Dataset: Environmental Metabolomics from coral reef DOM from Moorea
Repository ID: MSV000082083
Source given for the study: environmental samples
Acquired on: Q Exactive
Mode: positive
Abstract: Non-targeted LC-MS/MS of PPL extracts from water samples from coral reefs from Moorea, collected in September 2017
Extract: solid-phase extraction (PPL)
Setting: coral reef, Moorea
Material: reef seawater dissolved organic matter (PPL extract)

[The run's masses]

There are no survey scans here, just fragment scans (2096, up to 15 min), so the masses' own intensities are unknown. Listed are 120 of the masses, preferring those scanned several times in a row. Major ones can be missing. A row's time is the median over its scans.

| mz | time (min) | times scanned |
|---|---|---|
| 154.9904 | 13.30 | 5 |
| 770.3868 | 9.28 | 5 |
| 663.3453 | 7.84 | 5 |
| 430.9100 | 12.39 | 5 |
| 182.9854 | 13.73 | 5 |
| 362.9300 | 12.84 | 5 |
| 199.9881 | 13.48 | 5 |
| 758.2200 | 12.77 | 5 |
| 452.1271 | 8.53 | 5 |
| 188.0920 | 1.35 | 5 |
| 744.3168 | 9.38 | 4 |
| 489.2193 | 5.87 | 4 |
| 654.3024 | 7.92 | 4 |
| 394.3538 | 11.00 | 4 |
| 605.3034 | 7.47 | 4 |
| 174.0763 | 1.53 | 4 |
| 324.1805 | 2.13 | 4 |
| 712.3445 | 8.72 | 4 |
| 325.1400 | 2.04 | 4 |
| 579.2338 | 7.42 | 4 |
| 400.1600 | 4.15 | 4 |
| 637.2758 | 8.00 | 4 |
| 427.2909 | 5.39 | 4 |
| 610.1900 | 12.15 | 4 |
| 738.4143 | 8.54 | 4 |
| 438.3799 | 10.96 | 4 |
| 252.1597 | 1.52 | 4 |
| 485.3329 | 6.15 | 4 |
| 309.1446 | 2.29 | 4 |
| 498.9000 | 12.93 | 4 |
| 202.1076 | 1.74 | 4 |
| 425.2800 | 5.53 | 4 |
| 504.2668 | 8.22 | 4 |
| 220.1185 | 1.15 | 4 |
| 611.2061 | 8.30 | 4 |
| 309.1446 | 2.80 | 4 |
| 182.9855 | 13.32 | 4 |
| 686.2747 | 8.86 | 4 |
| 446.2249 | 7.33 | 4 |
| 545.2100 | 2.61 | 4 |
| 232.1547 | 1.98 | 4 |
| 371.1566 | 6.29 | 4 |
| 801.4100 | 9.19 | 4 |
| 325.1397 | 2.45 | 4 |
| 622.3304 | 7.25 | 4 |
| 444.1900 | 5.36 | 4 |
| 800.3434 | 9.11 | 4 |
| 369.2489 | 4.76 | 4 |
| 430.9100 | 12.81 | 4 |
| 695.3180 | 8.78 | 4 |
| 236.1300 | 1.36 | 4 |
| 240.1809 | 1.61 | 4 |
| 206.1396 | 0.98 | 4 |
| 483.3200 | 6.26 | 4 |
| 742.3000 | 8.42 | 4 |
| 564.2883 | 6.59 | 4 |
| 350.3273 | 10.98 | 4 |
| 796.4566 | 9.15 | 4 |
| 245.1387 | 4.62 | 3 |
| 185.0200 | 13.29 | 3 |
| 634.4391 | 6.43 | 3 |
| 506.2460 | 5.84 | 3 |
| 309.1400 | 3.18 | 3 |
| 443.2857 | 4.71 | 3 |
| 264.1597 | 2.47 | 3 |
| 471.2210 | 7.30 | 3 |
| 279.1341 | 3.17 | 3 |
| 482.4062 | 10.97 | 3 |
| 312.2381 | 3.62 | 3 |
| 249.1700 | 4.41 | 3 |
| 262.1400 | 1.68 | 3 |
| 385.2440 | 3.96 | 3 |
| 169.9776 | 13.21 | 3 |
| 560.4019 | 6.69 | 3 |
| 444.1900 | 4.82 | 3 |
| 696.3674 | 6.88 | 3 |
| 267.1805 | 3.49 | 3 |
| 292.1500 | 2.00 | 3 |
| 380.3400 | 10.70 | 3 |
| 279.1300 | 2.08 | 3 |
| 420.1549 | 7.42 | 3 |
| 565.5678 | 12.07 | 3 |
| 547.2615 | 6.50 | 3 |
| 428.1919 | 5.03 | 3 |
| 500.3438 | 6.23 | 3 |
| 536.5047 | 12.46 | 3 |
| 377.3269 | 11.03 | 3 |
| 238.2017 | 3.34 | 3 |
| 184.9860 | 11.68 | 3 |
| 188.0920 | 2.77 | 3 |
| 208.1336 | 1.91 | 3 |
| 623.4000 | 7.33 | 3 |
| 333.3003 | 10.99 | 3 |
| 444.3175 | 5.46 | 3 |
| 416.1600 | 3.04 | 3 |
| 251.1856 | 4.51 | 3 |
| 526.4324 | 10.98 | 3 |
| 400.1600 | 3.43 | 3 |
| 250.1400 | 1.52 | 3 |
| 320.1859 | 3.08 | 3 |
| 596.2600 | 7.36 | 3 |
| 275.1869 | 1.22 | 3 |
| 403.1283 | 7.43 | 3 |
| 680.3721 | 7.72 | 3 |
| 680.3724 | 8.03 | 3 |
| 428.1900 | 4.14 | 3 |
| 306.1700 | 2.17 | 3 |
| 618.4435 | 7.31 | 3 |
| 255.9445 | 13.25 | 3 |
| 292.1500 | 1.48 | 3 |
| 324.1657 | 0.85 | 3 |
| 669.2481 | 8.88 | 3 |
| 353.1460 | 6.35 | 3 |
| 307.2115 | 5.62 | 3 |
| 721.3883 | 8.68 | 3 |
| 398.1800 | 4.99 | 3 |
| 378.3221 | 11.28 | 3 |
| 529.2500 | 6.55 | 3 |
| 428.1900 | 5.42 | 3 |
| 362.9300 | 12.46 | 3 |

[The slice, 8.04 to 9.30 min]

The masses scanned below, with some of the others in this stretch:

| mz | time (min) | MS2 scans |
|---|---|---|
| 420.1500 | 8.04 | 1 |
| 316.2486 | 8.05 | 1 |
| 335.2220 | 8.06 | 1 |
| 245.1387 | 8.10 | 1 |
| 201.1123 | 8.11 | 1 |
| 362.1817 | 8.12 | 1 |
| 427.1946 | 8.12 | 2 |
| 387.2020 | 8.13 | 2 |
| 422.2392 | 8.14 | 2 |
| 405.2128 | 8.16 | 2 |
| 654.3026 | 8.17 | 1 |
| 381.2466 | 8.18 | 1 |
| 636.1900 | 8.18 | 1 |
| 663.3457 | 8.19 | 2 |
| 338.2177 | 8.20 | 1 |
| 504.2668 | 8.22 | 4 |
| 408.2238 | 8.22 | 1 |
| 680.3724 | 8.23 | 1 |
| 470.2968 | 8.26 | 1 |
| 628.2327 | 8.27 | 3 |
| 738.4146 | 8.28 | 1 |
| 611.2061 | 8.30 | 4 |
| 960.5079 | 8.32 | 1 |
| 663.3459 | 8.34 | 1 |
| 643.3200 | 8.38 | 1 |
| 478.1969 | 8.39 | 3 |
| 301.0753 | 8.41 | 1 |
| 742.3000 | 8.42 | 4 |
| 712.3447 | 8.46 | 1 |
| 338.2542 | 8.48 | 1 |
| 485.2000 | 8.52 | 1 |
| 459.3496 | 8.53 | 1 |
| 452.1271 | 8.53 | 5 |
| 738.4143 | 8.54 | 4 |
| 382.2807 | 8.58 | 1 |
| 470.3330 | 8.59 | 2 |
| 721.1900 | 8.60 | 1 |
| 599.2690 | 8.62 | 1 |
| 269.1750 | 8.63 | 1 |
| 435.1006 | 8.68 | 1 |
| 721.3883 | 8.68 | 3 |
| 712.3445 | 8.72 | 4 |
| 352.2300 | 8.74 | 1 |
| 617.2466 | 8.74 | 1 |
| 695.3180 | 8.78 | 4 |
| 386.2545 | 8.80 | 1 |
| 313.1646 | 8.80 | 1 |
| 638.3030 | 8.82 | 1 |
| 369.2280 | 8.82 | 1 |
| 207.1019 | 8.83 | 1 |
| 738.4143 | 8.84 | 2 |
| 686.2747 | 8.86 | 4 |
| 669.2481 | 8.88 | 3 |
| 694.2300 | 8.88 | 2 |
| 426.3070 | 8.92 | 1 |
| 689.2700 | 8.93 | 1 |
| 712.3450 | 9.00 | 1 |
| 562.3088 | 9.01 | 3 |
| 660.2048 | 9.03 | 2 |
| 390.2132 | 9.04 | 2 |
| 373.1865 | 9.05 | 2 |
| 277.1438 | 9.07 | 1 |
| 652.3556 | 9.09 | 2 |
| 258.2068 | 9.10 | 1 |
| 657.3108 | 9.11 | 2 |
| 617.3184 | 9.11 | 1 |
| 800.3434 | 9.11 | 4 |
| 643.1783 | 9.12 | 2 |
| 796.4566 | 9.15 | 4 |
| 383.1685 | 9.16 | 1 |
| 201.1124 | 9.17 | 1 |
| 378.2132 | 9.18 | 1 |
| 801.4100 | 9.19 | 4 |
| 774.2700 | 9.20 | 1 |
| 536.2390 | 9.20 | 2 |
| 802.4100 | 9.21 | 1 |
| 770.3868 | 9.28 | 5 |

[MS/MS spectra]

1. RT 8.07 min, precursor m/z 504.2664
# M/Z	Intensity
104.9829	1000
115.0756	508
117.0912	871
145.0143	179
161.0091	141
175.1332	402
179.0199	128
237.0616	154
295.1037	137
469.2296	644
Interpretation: Best ion formula, uncertain: C21H46NO8S2+. Estimated probability 0.89.
Annotated peaks:
  m/z 469.2296 C21H41O7S2+ loss of H2O + NH3
  m/z 175.1332 C9H19O3+
  m/z 117.0912 C6H13O2+
  m/z 115.0756 C6H11O2+

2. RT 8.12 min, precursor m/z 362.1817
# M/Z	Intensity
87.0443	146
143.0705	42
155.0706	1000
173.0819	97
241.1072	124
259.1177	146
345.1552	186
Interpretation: Tentatively CC1CC(=O)OC(C)CC(=O)OC(C)CC(=O)OC(C)CC(=O)O1 (C16H24O8, [M+NH4]+). Estimated probability 0.59.
Annotated peaks:
  m/z 345.1552 C16H25O8+ loss of NH3
  m/z 259.1177 C12H19O6+
  m/z 241.1072 C12H17O5+
  m/z 173.0819 C8H13O4+
  m/z 155.0706 C8H11O3+
  m/z 143.0705 C7H11O3+
  m/z 87.0443 C4H7O2+
Candidates for C16H24O8 [M+NH4]+, with the chance of each:
  0.59 CC1CC(=O)OC(C)CC(=O)OC(C)CC(=O)OC(C)CC(=O)O1
  0.41 none of these

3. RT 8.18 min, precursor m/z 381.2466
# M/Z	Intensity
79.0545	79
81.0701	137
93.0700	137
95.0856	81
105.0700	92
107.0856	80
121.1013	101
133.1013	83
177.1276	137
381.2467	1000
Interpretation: Formula candidates: C22H37O3S+, score 0.56. Assuming C22H37O3S+: peaks explained: 177.1276 C12H17O+, 133.1013 C10H13+, 121.1013 C9H13+, 107.0856 C8H11+, 105.0700 C8H9+, 95.0856 C7H11+, 93.0700 C7H9+, 81.0701 C6H9+, 79.0545 C6H7+. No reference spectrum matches.

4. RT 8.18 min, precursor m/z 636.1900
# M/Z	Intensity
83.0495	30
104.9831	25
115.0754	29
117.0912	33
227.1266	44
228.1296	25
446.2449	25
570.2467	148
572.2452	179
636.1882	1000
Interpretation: Low-mass fragments fit 117.0912 C6H13O2+, 115.0754 C6H11O2+, 83.0495 C5H7O+. Formula: undetermined. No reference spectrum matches.

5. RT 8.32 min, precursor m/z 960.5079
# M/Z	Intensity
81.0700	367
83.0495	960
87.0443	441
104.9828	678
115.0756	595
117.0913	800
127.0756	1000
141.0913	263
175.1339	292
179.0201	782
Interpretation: Low-mass fragments fit 141.0913 C8H13O2+, 127.0756 C7H11O2+, 117.0913 C6H13O2+, 115.0756 C6H11O2+, 87.0443 C4H7O2+, 83.0495 C5H7O+, 81.0700 C6H9+. Formula: undetermined. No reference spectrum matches.

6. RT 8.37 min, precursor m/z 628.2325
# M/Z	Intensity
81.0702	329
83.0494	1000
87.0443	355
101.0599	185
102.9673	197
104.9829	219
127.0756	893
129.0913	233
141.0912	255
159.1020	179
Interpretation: Low-mass fragments fit 159.1020 C8H15O3+, 141.0912 C8H13O2+, 129.0913 C7H13O2+, 127.0756 C7H11O2+, 101.0599 C5H9O2+, 87.0443 C4H7O2+, 83.0494 C5H7O+, 81.0702 C6H9+. Formula: undetermined. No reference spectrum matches.

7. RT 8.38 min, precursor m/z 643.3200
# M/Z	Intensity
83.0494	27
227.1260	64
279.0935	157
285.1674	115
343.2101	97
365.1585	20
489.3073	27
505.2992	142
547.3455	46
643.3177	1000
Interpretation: Low-mass fragments fit 83.0494 C5H7O+. Formula: undetermined. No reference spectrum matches.

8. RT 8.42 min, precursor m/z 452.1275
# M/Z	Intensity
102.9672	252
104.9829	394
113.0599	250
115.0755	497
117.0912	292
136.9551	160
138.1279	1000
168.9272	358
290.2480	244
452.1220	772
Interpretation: Low-mass fragments fit 138.1279 C9H16N+, 117.0912 C6H13O2+, 115.0755 C6H11O2+, 113.0599 C6H9O2+. Formula: undetermined. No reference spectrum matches.

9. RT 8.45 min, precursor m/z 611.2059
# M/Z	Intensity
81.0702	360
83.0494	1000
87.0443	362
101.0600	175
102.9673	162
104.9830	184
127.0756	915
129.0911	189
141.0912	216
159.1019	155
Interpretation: Low-mass fragments fit 159.1019 C8H15O3+, 141.0912 C8H13O2+, 129.0911 C7H13O2+, 127.0756 C7H11O2+, 101.0600 C5H9O2+, 87.0443 C4H7O2+, 83.0494 C5H7O+, 81.0702 C6H9+. Formula: undetermined. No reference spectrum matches.

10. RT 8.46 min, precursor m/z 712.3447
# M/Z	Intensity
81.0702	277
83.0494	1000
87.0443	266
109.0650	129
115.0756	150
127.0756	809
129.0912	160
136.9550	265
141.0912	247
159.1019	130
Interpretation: Low-mass fragments fit 159.1019 C8H15O3+, 141.0912 C8H13O2+, 129.0912 C7H13O2+, 127.0756 C7H11O2+, 115.0756 C6H11O2+, 109.0650 C7H9O+, 87.0443 C4H7O2+, 83.0494 C5H7O+, 81.0702 C6H9+. Formula candidates: C28H60NO15P2+, score 0.12. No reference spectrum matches.

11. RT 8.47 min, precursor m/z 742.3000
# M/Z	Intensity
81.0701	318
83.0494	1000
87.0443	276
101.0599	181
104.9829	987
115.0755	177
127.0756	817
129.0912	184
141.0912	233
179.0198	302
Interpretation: Low-mass fragments fit 141.0912 C8H13O2+, 129.0912 C7H13O2+, 127.0756 C7H11O2+, 115.0755 C6H11O2+, 101.0599 C5H9O2+, 87.0443 C4H7O2+, 83.0494 C5H7O+, 81.0701 C6H9+. Formula candidates: C41H48N3O6S2+, score 0.35. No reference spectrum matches.

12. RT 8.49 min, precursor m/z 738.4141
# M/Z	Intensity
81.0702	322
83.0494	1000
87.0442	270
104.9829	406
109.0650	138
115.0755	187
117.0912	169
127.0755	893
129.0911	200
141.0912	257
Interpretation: Low-mass fragments fit 141.0912 C8H13O2+, 129.0911 C7H13O2+, 127.0755 C7H11O2+, 117.0912 C6H13O2+, 115.0755 C6H11O2+, 109.0650 C7H9O+, 87.0442 C4H7O2+, 83.0494 C5H7O+, 81.0702 C6H9+. Formula candidates: C35H61N3NaO12+, score 0.10. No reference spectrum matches.

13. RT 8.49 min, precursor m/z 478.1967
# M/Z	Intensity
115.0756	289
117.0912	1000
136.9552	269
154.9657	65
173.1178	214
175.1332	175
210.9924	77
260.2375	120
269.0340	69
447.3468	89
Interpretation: Low-mass fragments fit 173.1178 C9H17O3+, 117.0912 C6H13O2+, 115.0756 C6H11O2+. Formula: undetermined. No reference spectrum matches.

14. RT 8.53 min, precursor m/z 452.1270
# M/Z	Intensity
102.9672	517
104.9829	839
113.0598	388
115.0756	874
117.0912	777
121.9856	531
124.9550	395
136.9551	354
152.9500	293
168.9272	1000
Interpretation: Low-mass fragments fit 117.0912 C6H13O2+, 115.0756 C6H11O2+, 113.0598 C6H9O2+. Formula: undetermined. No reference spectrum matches.

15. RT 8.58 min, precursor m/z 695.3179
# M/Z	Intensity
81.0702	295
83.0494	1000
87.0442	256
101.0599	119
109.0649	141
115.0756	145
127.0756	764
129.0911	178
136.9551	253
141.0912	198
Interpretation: Low-mass fragments fit 141.0912 C8H13O2+, 129.0911 C7H13O2+, 127.0756 C7H11O2+, 115.0756 C6H11O2+, 109.0649 C7H9O+, 101.0599 C5H9O2+, 87.0442 C4H7O2+, 83.0494 C5H7O+, 81.0702 C6H9+. Formula: undetermined. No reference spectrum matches.

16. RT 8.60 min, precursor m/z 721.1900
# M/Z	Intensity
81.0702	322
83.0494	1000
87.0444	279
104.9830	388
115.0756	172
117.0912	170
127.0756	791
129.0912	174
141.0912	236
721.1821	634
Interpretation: Low-mass fragments fit 141.0912 C8H13O2+, 129.0912 C7H13O2+, 127.0756 C7H11O2+, 117.0912 C6H13O2+, 115.0756 C6H11O2+, 87.0444 C4H7O2+, 83.0494 C5H7O+, 81.0702 C6H9+. Formula: undetermined. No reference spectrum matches.

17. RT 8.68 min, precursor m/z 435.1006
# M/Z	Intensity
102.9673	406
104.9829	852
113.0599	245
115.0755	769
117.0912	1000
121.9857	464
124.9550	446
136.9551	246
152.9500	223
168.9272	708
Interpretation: Low-mass fragments fit 117.0912 C6H13O2+, 115.0755 C6H11O2+, 113.0599 C6H9O2+. Formula: undetermined. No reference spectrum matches.

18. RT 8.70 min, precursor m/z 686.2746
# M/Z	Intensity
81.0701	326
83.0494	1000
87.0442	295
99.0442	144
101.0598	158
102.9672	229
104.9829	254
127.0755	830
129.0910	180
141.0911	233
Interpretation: Low-mass fragments fit 141.0911 C8H13O2+, 129.0910 C7H13O2+, 127.0755 C7H11O2+, 101.0598 C5H9O2+, 99.0442 C5H7O2+, 87.0442 C4H7O2+, 83.0494 C5H7O+, 81.0701 C6H9+. Formula: undetermined. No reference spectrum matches.

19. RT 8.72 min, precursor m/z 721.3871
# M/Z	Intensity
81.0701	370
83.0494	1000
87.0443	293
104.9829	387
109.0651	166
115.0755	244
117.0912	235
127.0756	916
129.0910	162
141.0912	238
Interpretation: Low-mass fragments fit 141.0912 C8H13O2+, 129.0910 C7H13O2+, 127.0756 C7H11O2+, 117.0912 C6H13O2+, 115.0755 C6H11O2+, 109.0651 C7H9O+, 87.0443 C4H7O2+, 83.0494 C5H7O+, 81.0701 C6H9+. Formula: undetermined. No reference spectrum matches.

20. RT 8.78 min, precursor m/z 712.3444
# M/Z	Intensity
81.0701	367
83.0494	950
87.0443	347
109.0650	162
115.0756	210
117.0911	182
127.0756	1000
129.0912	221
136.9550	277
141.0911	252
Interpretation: Low-mass fragments fit 141.0911 C8H13O2+, 129.0912 C7H13O2+, 127.0756 C7H11O2+, 117.0911 C6H13O2+, 115.0756 C6H11O2+, 109.0650 C7H9O+, 87.0443 C4H7O2+, 83.0494 C5H7O+, 81.0701 C6H9+. Formula: undetermined. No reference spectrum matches.

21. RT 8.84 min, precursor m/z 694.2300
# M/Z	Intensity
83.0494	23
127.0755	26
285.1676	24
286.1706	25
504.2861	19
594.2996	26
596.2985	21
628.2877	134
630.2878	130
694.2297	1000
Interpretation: Low-mass fragments fit 127.0755 C7H11O2+, 83.0494 C5H7O+. Formula: undetermined. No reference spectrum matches.

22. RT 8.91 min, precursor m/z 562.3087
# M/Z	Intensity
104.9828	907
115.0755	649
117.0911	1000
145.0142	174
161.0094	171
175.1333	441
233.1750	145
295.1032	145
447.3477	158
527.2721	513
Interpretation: Best ion formula, uncertain: C24H52NO9S2+. Estimated probability 0.68.
Annotated peaks:
  m/z 527.2721 C24H47O8S2+ loss of H2O + NH3
  m/z 233.1750 C12H25O4+
  m/z 175.1333 C9H19O3+
  m/z 161.0094 C6H9OS2+
  m/z 117.0911 C6H13O2+
  m/z 115.0755 C6H11O2+

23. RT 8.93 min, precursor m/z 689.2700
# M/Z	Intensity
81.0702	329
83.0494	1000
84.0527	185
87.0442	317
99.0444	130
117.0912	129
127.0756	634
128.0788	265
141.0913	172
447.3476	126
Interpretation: Low-mass fragments fit 141.0913 C8H13O2+, 127.0756 C7H11O2+, 117.0912 C6H13O2+, 99.0444 C5H7O2+, 87.0442 C4H7O2+, 83.0494 C5H7O+, 81.0702 C6H9+. Formula: undetermined. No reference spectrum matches.

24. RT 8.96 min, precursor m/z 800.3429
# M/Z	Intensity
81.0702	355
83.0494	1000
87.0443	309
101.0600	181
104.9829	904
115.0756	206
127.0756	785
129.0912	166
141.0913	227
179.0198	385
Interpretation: Low-mass fragments fit 141.0913 C8H13O2+, 129.0912 C7H13O2+, 127.0756 C7H11O2+, 115.0756 C6H11O2+, 101.0600 C5H9O2+, 87.0443 C4H7O2+, 83.0494 C5H7O+, 81.0702 C6H9+. Formula: undetermined. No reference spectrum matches.

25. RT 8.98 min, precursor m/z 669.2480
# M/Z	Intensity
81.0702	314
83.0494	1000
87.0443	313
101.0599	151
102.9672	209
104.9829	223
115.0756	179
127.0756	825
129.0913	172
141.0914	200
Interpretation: Low-mass fragments fit 141.0914 C8H13O2+, 129.0913 C7H13O2+, 127.0756 C7H11O2+, 115.0756 C6H11O2+, 101.0599 C5H9O2+, 87.0443 C4H7O2+, 83.0494 C5H7O+, 81.0702 C6H9+. Formula: undetermined. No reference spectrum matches.

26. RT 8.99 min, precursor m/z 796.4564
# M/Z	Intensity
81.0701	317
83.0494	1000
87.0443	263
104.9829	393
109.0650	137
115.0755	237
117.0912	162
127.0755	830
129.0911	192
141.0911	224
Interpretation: Low-mass fragments fit 141.0911 C8H13O2+, 129.0911 C7H13O2+, 127.0755 C7H11O2+, 117.0912 C6H13O2+, 115.0755 C6H11O2+, 109.0650 C7H9O+, 87.0443 C4H7O2+, 83.0494 C5H7O+, 81.0701 C6H9+. Formula: undetermined. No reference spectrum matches.

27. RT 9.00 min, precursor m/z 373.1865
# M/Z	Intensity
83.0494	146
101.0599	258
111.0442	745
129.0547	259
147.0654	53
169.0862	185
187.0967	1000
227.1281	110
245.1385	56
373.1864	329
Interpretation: Ion formula C18H29O8+; adduct and structure open. Estimated probability 0.96.
Annotated peaks:
  m/z 373.1864 precursor
  m/z 245.1385 C12H21O5+
  m/z 227.1281 C12H19O4+
  m/z 187.0967 C9H15O4+
  m/z 169.0862 C9H13O3+
  m/z 147.0654 C6H11O4+
  m/z 129.0547 C6H9O3+
  m/z 111.0442 C6H7O2+
  m/z 101.0599 C5H9O2+
  m/z 83.0494 C5H7O+

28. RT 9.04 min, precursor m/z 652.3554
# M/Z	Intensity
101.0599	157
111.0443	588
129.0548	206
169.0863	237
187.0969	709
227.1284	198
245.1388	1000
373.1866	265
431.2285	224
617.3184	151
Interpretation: Ion C30H54NO14+, likely [M+NH4]+ of C30H50O14; structure open. Estimated probability 0.92.
Annotated peaks:
  m/z 617.3184 C30H49O13+ loss of H2O + NH3
  m/z 431.2285 C21H35O9+
  m/z 373.1866 C18H29O8+
  m/z 245.1388 C12H21O5+
  m/z 227.1284 C12H19O4+
  m/z 187.0969 C9H15O4+
  m/z 169.0863 C9H13O3+
  m/z 129.0548 C6H9O3+
  m/z 111.0443 C6H7O2+
  m/z 101.0599 C5H9O2+

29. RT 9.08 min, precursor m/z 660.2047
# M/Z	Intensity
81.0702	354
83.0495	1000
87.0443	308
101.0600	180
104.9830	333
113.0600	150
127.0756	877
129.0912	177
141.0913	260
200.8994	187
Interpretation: Low-mass fragments fit 141.0913 C8H13O2+, 129.0912 C7H13O2+, 127.0756 C7H11O2+, 113.0600 C6H9O2+, 101.0600 C5H9O2+, 87.0443 C4H7O2+, 83.0495 C5H7O+, 81.0702 C6H9+. Formula: undetermined. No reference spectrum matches.

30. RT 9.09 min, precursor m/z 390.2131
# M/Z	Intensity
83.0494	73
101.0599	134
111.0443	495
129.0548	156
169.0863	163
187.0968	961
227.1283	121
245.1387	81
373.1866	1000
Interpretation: Ion formula C18H32NO8+; adduct and structure open. Estimated probability 1.00.
Annotated peaks:
  m/z 373.1866 C18H29O8+ loss of NH3
  m/z 245.1387 C12H21O5+
  m/z 227.1283 C12H19O4+
  m/z 187.0968 C9H15O4+
  m/z 169.0863 C9H13O3+
  m/z 129.0548 C6H9O3+
  m/z 111.0443 C6H7O2+
  m/z 101.0599 C5H9O2+
  m/z 83.0494 C5H7O+

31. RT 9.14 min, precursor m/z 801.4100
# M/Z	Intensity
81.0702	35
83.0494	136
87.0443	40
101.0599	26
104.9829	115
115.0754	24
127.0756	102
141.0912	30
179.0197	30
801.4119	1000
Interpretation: Low-mass fragments fit 141.0912 C8H13O2+, 127.0756 C7H11O2+, 115.0754 C6H11O2+, 101.0599 C5H9O2+, 87.0443 C4H7O2+, 83.0494 C5H7O+, 81.0702 C6H9+. Formula: undetermined. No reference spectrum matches.

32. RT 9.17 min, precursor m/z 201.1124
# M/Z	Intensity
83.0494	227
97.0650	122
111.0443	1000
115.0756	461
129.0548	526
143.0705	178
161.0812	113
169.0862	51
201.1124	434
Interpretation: Ion formula C10H17O4+; adduct and structure open. Estimated probability 1.00.
Annotated peaks:
  m/z 201.1124 precursor
  m/z 169.0862 C9H13O3+ loss of CH4O
  m/z 161.0812 C7H13O4+ loss of C3H4
  m/z 143.0705 C7H11O3+ loss of C3H6O
  m/z 129.0548 C6H9O3+ loss of C4H8O
  m/z 115.0756 C6H11O2+ loss of C4H6O2
  m/z 111.0443 C6H7O2+ loss of C4H10O2
  m/z 97.0650 C6H9O+
  m/z 83.0494 C5H7O+

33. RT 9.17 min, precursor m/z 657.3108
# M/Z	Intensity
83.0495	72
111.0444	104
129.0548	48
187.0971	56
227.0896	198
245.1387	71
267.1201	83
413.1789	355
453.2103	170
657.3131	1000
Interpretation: Comes out with scan 28, and together they fit one molecule, C30H50O14, as [M+NH4]+ there and [M+Na]+ here. The ion is then C30H50NaO14+.
Annotated peaks:
  m/z 657.3131 precursor
  m/z 453.2103 C21H34NaO9+
  m/z 413.1789 C18H30NaO9+
  m/z 267.1201 C12H20NaO5+
  m/z 245.1387 C12H21O5+
  m/z 227.0896 C9H16NaO5+
  m/z 187.0971 C9H15O4+
  m/z 129.0548 C6H9O3+
  m/z 111.0444 C6H7O2+
  m/z 83.0495 C5H7O+

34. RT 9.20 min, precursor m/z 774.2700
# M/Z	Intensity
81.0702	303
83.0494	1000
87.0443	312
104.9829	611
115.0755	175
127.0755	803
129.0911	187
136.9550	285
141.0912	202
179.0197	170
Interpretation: Low-mass fragments fit 141.0912 C8H13O2+, 129.0911 C7H13O2+, 127.0755 C7H11O2+, 115.0755 C6H11O2+, 87.0443 C4H7O2+, 83.0494 C5H7O+, 81.0702 C6H9+. Formula: undetermined. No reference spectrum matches.

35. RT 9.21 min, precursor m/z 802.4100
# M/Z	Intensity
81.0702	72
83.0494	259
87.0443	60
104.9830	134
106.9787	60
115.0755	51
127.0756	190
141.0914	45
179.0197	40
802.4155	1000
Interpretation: Low-mass fragments fit 141.0914 C8H13O2+, 127.0756 C7H11O2+, 115.0755 C6H11O2+, 87.0443 C4H7O2+, 83.0494 C5H7O+, 81.0702 C6H9+. Formula: undetermined. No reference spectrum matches.

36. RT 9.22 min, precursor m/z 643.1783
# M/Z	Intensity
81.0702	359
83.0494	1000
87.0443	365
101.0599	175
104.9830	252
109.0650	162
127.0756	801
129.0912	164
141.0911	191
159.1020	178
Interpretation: Low-mass fragments fit 159.1020 C8H15O3+, 141.0911 C8H13O2+, 129.0912 C7H13O2+, 127.0756 C7H11O2+, 109.0650 C7H9O+, 101.0599 C5H9O2+, 87.0443 C4H7O2+, 83.0494 C5H7O+, 81.0702 C6H9+. Formula candidates: C30H31N2O14+, score 0.18. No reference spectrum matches.

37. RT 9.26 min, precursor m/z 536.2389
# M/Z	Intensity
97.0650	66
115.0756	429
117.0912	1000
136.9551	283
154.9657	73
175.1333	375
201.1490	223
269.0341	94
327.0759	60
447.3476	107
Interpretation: Low-mass fragments fit 117.0912 C6H13O2+, 115.0756 C6H11O2+, 97.0650 C6H9O+. Formula candidates: C20H44NO11P2+, score 0.11. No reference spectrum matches.

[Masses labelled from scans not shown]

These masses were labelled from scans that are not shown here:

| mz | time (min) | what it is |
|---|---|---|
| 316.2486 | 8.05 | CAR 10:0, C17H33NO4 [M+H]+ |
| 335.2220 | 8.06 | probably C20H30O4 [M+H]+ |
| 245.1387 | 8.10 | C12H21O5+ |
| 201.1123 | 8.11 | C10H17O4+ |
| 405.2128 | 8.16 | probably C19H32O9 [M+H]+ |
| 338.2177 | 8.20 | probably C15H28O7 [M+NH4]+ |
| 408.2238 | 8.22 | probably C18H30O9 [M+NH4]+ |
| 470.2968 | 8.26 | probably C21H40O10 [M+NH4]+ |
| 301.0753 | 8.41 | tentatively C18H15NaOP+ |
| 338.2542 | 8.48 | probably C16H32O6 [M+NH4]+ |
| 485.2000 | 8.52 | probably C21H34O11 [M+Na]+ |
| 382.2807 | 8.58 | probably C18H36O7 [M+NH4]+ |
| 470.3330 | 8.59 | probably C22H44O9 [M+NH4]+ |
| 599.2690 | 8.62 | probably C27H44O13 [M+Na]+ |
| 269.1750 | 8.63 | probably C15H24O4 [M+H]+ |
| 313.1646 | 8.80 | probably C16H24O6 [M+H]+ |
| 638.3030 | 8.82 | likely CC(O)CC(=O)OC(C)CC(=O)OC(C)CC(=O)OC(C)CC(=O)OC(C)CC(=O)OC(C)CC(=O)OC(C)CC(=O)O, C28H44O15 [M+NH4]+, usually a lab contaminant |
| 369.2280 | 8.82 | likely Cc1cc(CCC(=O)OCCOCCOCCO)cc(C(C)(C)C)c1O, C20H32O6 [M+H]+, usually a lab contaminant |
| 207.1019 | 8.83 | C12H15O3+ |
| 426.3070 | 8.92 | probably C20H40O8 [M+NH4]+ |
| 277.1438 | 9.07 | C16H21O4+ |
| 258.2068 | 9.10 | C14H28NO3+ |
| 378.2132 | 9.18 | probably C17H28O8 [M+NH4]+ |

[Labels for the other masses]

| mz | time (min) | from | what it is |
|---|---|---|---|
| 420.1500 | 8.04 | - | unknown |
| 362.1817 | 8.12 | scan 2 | tentatively CC1CC(=O)OC(C)CC(=O)OC(C)CC(=O)OC(C)CC(=O)O1, C16H24O8 [M+NH4]+ |
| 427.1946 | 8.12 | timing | probably [M+Na]+ of the molecule that gives 405.2128 (C19H32O9) |
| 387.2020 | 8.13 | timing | probably [M+H-H2O]+ of the molecule that gives 405.2128 (C19H32O9) |
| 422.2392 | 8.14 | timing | probably [M+NH4]+ of the molecule that gives 405.2128 (C19H32O9) |
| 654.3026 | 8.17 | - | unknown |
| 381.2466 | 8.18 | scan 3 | unknown |
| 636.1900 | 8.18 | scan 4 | unknown |
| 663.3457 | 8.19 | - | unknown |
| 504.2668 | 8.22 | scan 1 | tentatively C21H46NO8S2+ |
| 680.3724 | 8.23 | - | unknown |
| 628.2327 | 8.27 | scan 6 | unknown |
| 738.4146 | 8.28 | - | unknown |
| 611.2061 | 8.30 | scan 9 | unknown |
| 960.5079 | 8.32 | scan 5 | unknown |
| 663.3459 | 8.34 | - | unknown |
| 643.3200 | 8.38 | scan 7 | unknown |
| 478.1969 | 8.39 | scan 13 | unknown |
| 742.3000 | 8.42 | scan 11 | unknown |
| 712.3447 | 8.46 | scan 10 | unknown |
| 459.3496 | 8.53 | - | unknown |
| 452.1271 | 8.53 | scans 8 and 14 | unknown |
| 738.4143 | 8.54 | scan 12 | unknown |
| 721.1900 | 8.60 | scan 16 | unknown |
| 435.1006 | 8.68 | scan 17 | unknown |
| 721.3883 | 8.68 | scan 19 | unknown |
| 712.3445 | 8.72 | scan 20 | unknown |
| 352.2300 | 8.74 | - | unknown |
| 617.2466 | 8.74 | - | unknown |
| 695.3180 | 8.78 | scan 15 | unknown |
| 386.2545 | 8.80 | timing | probably [M+NH4]+ of the molecule that gives 369.2280 (likely Cc1cc(CCC(=O)OCCOCCOCCO)cc(C(C)(C)C)c1O), usually a lab contaminant |
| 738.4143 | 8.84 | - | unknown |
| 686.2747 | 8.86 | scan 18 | unknown |
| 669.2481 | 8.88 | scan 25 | unknown |
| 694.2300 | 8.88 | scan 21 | unknown |
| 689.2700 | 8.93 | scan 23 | unknown |
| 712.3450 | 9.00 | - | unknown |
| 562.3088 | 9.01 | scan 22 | tentatively C24H52NO9S2+ |
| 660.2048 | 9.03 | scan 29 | unknown |
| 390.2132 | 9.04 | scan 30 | C18H32NO8+ |
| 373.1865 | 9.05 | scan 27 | C18H29O8+ |
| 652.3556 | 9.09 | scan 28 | probably C30H50O14 [M+NH4]+ |
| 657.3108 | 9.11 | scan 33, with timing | probably [M+Na]+ of the molecule that gives 652.3556 (C30H50O14) |
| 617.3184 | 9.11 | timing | probably [M+H-H2O]+ of the molecule that gives 652.3556 (C30H50O14) |
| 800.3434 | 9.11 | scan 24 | unknown |
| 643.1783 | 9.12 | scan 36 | unknown |
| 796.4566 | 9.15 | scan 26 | unknown |
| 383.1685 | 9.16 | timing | probably [M+Na]+ of the molecule that gives 378.2132 (C17H28O8) |
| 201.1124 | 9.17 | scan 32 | C10H17O4+ |
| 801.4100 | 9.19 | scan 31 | unknown |
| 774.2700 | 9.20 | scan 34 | unknown |
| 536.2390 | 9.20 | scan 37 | unknown |
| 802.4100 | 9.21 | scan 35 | unknown |
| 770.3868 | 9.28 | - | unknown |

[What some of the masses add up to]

- At 8.16 min, 4 masses probably come from one molecule, C19H32O9: 405.2128 [M+H]+, 427.1946 [M+Na]+, 422.2392 [M+NH4]+ and 387.2020 [M+H-H2O]+.
- At 8.82 min, 2 masses probably come from one molecule, likely Cc1cc(CCC(=O)OCCOCCOCCO)cc(C(C)(C)C)c1O (C20H32O6), usually a lab contaminant: 369.2280 [M+H]+ and 386.2545 [M+NH4]+.
- At 9.09 min, 3 masses probably come from one molecule, C30H50O14: 652.3556 [M+NH4]+, 657.3108 [M+Na]+ and 617.3184 [M+H-H2O]+.
- At 9.18 min, 2 masses probably come from one molecule, C17H28O8: 378.2132 [M+NH4]+ and 383.1685 [M+Na]+.